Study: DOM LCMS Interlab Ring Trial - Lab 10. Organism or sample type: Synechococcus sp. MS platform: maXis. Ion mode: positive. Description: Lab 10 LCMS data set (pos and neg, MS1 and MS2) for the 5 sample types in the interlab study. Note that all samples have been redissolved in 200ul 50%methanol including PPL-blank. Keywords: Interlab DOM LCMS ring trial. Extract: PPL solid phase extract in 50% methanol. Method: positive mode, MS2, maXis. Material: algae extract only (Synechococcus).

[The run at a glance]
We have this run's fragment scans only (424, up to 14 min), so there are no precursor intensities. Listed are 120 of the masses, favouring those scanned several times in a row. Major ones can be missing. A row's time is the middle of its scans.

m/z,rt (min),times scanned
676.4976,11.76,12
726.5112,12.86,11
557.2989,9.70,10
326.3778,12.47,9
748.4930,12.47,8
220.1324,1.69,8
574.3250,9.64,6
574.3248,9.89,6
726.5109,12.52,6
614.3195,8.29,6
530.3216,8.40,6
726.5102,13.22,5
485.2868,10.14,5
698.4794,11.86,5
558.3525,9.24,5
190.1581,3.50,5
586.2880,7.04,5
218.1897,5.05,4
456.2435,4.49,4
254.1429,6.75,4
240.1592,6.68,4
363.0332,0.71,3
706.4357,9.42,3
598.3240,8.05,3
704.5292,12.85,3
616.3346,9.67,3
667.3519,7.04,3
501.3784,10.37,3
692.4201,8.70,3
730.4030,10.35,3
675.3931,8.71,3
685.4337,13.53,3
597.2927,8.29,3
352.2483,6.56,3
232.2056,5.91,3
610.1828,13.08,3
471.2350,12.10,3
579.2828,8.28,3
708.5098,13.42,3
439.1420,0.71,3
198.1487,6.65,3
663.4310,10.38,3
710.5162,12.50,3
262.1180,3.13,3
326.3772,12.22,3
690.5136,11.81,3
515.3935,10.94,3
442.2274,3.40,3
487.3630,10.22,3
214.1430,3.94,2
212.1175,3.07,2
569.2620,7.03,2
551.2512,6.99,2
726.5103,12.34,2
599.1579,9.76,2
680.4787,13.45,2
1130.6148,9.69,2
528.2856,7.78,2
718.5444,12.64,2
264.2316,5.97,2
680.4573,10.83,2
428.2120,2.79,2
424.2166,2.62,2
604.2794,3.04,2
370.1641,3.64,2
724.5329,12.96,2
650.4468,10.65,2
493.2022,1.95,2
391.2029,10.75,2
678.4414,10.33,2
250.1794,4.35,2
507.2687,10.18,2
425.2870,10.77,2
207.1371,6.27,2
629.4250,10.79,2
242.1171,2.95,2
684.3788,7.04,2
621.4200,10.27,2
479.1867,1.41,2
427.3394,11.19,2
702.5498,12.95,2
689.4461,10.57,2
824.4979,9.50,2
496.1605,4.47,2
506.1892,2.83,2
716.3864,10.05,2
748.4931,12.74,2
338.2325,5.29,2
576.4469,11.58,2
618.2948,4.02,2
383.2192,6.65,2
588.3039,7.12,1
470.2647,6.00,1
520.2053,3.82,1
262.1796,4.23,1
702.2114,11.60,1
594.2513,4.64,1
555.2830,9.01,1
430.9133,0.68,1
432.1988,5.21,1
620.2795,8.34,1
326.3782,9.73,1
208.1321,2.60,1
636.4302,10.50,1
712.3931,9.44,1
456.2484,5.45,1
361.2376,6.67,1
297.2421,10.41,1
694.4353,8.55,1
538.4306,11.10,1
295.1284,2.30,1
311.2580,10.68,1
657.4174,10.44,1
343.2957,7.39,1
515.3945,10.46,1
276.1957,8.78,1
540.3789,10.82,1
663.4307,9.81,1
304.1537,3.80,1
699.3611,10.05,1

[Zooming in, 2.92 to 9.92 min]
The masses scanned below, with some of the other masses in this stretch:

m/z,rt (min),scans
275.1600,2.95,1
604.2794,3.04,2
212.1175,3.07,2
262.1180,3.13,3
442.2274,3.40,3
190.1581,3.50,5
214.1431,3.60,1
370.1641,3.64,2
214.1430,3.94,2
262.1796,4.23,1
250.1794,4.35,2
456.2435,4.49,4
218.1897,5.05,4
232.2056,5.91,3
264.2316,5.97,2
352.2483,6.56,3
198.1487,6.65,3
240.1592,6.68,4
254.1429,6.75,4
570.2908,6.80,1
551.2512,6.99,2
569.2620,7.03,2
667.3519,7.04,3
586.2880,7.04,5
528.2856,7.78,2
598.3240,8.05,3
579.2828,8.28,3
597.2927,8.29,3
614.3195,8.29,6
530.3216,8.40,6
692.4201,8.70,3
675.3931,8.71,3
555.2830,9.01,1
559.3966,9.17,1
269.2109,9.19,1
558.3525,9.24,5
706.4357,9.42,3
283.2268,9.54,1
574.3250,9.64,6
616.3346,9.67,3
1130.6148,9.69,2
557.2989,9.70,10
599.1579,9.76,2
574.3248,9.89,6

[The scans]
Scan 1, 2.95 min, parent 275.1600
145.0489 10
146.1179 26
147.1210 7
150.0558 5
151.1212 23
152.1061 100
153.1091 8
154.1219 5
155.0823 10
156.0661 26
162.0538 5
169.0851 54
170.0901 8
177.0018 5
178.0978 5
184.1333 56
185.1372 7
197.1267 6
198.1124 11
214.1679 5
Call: Ion formula probably C12H23N2O5+. (p = 0.60). Class: Carboxylic acids and derivatives.
Peaks: 198.1124: C10H16NO3+; 184.1333: C10H18NO2+; 169.0851: C9H13O3+; 162.0538: C9H8NO2+; 154.1219: C9H16NO+; 152.1061: C9H14NO+; 146.1179: C7H16NO2+; 145.0489: C6H9O4+

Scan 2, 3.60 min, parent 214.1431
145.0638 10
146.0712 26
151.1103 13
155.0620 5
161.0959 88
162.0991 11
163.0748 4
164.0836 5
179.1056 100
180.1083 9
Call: Precursor loses H2O + NH3 to 179.1056. Ranked ion formulas (unconfirmed): C11H20NO3+, score 0.47. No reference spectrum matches.

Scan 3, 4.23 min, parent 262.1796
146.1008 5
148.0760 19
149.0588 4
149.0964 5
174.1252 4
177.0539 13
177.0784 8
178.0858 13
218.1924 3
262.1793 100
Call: Ion formula probably C16H24NO2+. (p = 0.54).
Peaks: 262.1793: C16H24NO2+ precursor; 178.0858: C10H12NO2+; 177.0784: C10H11NO2+•; 149.0964: C10H13O+; 149.0588: C9H9O2+; 148.0760: C9H10NO+

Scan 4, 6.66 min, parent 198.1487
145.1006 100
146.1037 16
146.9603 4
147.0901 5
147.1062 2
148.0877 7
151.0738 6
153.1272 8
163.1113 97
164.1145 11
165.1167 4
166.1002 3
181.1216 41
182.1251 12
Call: Likely formula C11H16O2 ([M+NH4]+, ion C11H20NO2+). (p = 0.71).
Peaks: 181.1216: C11H17O2+; 163.1113: C11H15O+; 153.1272: C10H17O+; 145.1006: C11H13+
Structure candidates for C11H16O2 [M+NH4]+, most likely first: Dihydroactinidiolide, CC1(C)CCCC2(C)OC(=O)C=C12: 25%; none of these: 75%

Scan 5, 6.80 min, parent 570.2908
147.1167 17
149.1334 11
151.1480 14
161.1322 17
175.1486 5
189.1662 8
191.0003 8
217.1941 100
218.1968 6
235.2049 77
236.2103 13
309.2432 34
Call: Low-mass fragments fit 161.1322 C12H17+, 151.1480 C11H19+, 147.1167 C11H15+. No formula scored well. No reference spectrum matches.

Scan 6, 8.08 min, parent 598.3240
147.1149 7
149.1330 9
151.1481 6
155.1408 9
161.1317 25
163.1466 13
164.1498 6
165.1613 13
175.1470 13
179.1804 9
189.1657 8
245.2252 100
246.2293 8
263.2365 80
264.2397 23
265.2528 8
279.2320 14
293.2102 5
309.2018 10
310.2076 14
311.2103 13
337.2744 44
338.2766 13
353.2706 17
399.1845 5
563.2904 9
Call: Low-mass fragments fit 161.1317 C12H17+, 151.1481 C11H19+. No formula scored well. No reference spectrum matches.

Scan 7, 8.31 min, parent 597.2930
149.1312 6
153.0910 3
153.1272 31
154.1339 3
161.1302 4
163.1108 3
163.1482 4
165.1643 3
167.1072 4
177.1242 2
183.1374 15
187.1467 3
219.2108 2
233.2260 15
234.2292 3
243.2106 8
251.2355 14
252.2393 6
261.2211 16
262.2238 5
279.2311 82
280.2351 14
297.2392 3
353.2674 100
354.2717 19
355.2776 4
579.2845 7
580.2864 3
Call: Low-mass fragments fit 153.1272 C10H17O+, 149.1312 C11H17+. No formula scored well. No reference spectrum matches.

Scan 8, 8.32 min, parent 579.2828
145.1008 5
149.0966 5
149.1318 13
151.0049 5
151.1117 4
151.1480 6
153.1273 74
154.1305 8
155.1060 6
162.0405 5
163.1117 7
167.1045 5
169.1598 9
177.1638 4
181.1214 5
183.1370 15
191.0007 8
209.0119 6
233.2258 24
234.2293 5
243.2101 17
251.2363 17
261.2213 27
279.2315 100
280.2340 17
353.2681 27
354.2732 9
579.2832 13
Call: Low-mass fragments fit 163.1117 C11H15O+, 162.0405 C6H4N5O+, 153.1273 C10H17O+, 151.1480 C11H19+, 149.1318 C11H17+. No formula scored well. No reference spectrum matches.

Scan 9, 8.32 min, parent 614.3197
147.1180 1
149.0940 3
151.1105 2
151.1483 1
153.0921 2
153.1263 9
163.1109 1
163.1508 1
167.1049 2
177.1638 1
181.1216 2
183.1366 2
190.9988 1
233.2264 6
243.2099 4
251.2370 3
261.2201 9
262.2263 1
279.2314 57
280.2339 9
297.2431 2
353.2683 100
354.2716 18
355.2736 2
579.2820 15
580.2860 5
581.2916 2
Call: Ion formula probably C27H52NO12S+. (p = 0.53).
Peaks: 579.2820: C27H47O11S+; 353.2683: C21H37O4+; 279.2314: C18H31O2+; 261.2201: C18H29O+; 243.2099: C18H27+; 233.2264: C17H29+; 153.1263: C10H17O+

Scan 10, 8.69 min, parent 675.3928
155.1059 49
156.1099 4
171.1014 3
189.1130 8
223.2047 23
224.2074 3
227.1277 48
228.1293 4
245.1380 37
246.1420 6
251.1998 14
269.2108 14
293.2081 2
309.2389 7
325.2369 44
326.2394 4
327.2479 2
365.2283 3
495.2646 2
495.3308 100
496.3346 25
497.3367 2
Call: Ion formula probably C34H59O13+. Another ion of the same compound would help confirm this. (p = 0.71).
Peaks: 495.3308: C28H47O7+; 325.2369: C19H33O4+; 269.2108: C16H29O3+; 251.1998: C16H27O2+; 245.1380: C12H21O5+; 227.1277: C12H19O4+; 223.2047: C15H27O+; 155.1059: C9H15O2+

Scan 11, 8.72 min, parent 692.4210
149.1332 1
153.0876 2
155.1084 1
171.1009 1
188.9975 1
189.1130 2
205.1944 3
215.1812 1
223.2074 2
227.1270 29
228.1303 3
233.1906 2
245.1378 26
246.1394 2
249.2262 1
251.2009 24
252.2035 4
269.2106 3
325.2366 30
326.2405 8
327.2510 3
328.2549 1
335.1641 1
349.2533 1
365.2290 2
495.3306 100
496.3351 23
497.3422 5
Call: Likely formula C34H58O13 ([M+NH4]+, ion C34H62NO13+). (p = 0.75).
Peaks: 495.3306: C28H47O7+; 325.2366: C19H33O4+; 251.2009: C16H27O2+; 245.1378: C12H21O5+; 227.1270: C12H19O4+

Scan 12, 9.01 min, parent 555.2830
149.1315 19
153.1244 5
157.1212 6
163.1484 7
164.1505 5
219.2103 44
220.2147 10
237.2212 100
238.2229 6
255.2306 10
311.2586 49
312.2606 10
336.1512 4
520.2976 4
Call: A weak lead: SQMG 16:1, C25H46O11S, [M+H]+. (p = 0.66).
Peaks: 311.2586: C19H35O3+; 255.2306: C16H31O2+; 237.2212: C16H29O+; 219.2103: C16H27+; 163.1484: C12H19+; 157.1212: C9H17O2+; 149.1315: C11H17+

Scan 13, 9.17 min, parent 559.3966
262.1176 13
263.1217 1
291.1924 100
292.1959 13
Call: Ion formula probably C32H56NaO6+. (p = 0.87).
Peaks: 291.1924: C16H28NaO3+; 262.1176: C13H19NaO4+•

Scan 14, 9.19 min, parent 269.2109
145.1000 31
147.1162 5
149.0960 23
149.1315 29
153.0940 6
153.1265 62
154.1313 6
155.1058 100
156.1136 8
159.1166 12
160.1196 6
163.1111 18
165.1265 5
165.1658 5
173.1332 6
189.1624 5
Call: Ion formula probably C16H29O3+. (p = 0.78).
Peaks: 189.1624: C14H21+; 165.1265: C11H17O+; 155.1058: C9H15O2+; 153.1265: C10H17O+; 149.1315: C11H17+; 147.1162: C11H15+; 145.1000: C11H13+

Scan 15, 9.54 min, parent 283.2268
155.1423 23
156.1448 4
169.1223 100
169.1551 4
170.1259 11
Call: Ion formula probably C17H31O3+. (p = 0.83).
Peaks: 169.1223: C10H17O2+; 155.1423: C10H19O+

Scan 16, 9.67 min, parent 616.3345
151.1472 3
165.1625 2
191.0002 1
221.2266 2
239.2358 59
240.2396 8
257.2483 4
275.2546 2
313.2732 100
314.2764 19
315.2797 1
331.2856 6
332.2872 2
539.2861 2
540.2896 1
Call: Ion formula probably C27H54NO12S+. (p = 0.66).
Peaks: 313.2732: C19H37O3+; 239.2358: C16H31O+

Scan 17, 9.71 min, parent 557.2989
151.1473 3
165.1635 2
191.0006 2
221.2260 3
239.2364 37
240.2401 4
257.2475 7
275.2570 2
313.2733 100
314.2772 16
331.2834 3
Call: A weak lead: SQMG 16:0, C25H48O11S, [M+H]+. (p = 0.65).
Peaks: 313.2733: C19H37O3+; 257.2475: C16H33O2+; 239.2364: C16H31O+

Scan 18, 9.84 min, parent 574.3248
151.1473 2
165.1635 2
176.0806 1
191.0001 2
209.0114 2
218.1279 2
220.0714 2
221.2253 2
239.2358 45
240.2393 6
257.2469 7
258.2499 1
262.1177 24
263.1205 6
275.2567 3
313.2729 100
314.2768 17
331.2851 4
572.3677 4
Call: A weak lead: SQMG 16:0, C25H48O11S, [M+NH4]+. (p = 0.53).
Peaks: 313.2729: C19H37O3+; 262.1177: C15H18O4+•; 257.2469: C16H33O2+; 239.2358: C16H31O+

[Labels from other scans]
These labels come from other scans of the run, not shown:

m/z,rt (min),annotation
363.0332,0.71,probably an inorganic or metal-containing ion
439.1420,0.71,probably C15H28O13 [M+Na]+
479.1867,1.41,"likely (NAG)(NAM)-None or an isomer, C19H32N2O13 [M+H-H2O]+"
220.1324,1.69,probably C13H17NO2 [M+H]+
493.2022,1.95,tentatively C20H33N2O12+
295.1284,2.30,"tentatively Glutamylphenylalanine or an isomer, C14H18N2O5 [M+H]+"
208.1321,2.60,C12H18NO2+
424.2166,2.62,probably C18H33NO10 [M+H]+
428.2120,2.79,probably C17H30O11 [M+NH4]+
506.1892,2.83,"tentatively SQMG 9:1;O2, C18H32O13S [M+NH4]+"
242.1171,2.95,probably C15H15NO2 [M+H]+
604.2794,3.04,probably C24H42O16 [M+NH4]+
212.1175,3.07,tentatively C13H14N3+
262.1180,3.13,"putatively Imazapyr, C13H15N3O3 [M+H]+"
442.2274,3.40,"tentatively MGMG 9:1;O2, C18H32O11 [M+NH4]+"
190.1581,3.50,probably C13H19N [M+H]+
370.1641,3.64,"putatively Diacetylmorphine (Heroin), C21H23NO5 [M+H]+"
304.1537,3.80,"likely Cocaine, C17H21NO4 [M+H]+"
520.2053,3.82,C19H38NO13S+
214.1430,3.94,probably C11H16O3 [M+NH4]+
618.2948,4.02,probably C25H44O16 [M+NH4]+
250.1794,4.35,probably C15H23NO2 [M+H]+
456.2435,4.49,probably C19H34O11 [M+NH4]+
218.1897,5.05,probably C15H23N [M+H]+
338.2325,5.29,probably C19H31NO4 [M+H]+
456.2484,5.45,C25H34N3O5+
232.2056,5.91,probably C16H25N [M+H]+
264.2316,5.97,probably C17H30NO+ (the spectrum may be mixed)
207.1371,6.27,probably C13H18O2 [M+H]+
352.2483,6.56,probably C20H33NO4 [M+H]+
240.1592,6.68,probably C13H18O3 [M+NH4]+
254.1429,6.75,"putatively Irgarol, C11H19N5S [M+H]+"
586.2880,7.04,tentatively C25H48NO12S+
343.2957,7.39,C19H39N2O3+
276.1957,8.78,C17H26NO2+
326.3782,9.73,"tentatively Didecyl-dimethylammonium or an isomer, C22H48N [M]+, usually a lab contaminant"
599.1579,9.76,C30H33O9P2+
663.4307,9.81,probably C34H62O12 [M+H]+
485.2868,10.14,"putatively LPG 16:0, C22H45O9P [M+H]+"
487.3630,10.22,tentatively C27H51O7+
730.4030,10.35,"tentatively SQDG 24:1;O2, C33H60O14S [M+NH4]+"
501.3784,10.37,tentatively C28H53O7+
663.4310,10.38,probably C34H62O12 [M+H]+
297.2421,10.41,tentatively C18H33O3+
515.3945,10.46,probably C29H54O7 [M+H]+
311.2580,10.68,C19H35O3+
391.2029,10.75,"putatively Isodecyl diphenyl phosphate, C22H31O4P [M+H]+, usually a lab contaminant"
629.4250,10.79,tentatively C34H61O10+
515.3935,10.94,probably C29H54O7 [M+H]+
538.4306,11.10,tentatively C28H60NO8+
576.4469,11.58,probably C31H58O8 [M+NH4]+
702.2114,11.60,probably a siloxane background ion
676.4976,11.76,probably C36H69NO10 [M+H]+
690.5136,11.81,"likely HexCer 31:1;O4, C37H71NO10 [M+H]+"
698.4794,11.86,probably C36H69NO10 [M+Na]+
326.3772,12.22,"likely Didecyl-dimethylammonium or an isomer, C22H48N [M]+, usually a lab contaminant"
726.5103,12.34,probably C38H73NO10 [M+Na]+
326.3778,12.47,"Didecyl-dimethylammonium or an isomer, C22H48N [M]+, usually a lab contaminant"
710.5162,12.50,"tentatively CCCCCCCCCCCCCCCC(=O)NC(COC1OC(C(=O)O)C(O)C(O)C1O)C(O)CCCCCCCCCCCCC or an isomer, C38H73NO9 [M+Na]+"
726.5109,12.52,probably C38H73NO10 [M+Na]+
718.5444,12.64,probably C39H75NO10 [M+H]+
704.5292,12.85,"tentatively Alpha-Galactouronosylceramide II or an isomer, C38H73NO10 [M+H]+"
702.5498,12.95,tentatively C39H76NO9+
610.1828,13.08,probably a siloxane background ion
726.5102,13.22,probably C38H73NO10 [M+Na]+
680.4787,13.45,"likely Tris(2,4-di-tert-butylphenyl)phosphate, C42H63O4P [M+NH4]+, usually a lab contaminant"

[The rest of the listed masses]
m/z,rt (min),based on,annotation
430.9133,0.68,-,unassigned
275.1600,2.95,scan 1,tentatively C12H23N2O5+
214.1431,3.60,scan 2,unassigned
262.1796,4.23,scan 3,tentatively C16H24NO2+
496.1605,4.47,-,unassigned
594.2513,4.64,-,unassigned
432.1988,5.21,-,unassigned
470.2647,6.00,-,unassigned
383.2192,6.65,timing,probably [2M+Na]+ of the molecule that gives 198.1487 (C11H16O2)
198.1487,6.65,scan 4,probably C11H16O2 [M+NH4]+
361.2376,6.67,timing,probably [2M+H]+ of the molecule that gives 198.1487 (C11H16O2)
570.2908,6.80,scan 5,unassigned
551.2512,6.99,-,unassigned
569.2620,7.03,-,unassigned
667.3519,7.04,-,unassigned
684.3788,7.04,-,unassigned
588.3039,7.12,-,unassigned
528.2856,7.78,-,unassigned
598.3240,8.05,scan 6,unassigned
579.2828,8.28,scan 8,unassigned
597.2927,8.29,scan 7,unassigned
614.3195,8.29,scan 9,tentatively C27H52NO12S+
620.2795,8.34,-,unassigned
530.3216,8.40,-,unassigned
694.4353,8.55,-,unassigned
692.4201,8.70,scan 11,probably C34H58O13 [M+NH4]+
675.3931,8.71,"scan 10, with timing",probably [M+H]+ of the molecule that gives 692.4201 (C34H58O13)
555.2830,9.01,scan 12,"tentatively SQMG 16:1, C25H46O11S [M+H]+"
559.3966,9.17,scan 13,tentatively C32H56NaO6+
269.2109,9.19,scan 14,tentatively C16H29O3+
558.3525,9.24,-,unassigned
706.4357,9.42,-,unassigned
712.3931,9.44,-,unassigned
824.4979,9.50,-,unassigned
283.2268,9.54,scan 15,tentatively C17H31O3+
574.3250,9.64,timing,probably [M+NH4]+ of the molecule that gives 557.2989 (tentatively SQMG 16:0)
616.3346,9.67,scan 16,tentatively C27H54NO12S+
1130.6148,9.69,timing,probably [2M+NH4]+ of the molecule that gives 557.2989 (tentatively SQMG 16:0)
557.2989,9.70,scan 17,"tentatively SQMG 16:0, C25H48O11S [M+H]+"
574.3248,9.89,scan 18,"tentatively SQMG 16:0, C25H48O11S [M+NH4]+"
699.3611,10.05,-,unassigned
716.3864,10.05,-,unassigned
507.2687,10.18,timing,probably [M+Na]+ of the molecule that gives 485.2868 (putatively LPG 16:0)
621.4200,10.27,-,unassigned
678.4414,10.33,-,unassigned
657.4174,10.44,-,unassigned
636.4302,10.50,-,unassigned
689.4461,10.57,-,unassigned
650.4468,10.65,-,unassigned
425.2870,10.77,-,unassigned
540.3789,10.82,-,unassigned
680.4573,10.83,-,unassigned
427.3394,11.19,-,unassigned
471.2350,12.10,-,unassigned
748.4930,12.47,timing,probably [M+2Na-H]+ of the molecule that gives 726.5109 (C38H73NO10)
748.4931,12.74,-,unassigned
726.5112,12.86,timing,probably [M+Na]+ of the molecule that gives 704.5292 (tentatively Alpha-Galactouronosylceramide II or an isomer)
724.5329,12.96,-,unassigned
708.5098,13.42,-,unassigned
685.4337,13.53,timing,"probably [M+Na]+ of the molecule that gives 680.4787 (likely Tris(2,4-di-tert-butylphenyl)phosphate), usually a lab contaminant"

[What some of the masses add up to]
- At 6.65 min, 3 masses probably come from one molecule, C11H16O2: 198.1487 [M+NH4]+, 361.2376 [2M+H]+ and 383.2192 [2M+Na]+.
- At 8.70 min, 2 masses probably come from one molecule, C34H58O13: 692.4201 [M+NH4]+ and 675.3931 [M+H]+.
- At 9.70 min, 3 masses probably come from one molecule, tentatively SQMG 16:0 (C25H48O11S): 557.2989 [M+H]+, 574.3250 [M+NH4]+ and 1130.6148 [2M+NH4]+.
- At 10.14 min, 2 masses probably come from one molecule, putatively LPG 16:0 (C22H45O9P): 485.2868 [M+H]+ and 507.2687 [M+Na]+.
- At 12.52 min, 2 masses probably come from one molecule, C38H73NO10: 726.5109 [M+Na]+ and 748.4930 [M+2Na-H]+.
- At 12.85 min, 2 masses probably come from one molecule, tentatively Alpha-Galactouronosylceramide II or an isomer (C38H73NO10): 704.5292 [M+H]+ and 726.5112 [M+Na]+.
- At 13.45 min, 2 masses probably come from one molecule, likely Tris(2,4-di-tert-butylphenyl)phosphate (C42H63O4P), usually a lab contaminant: 680.4787 [M+NH4]+ and 685.4337 [M+Na]+.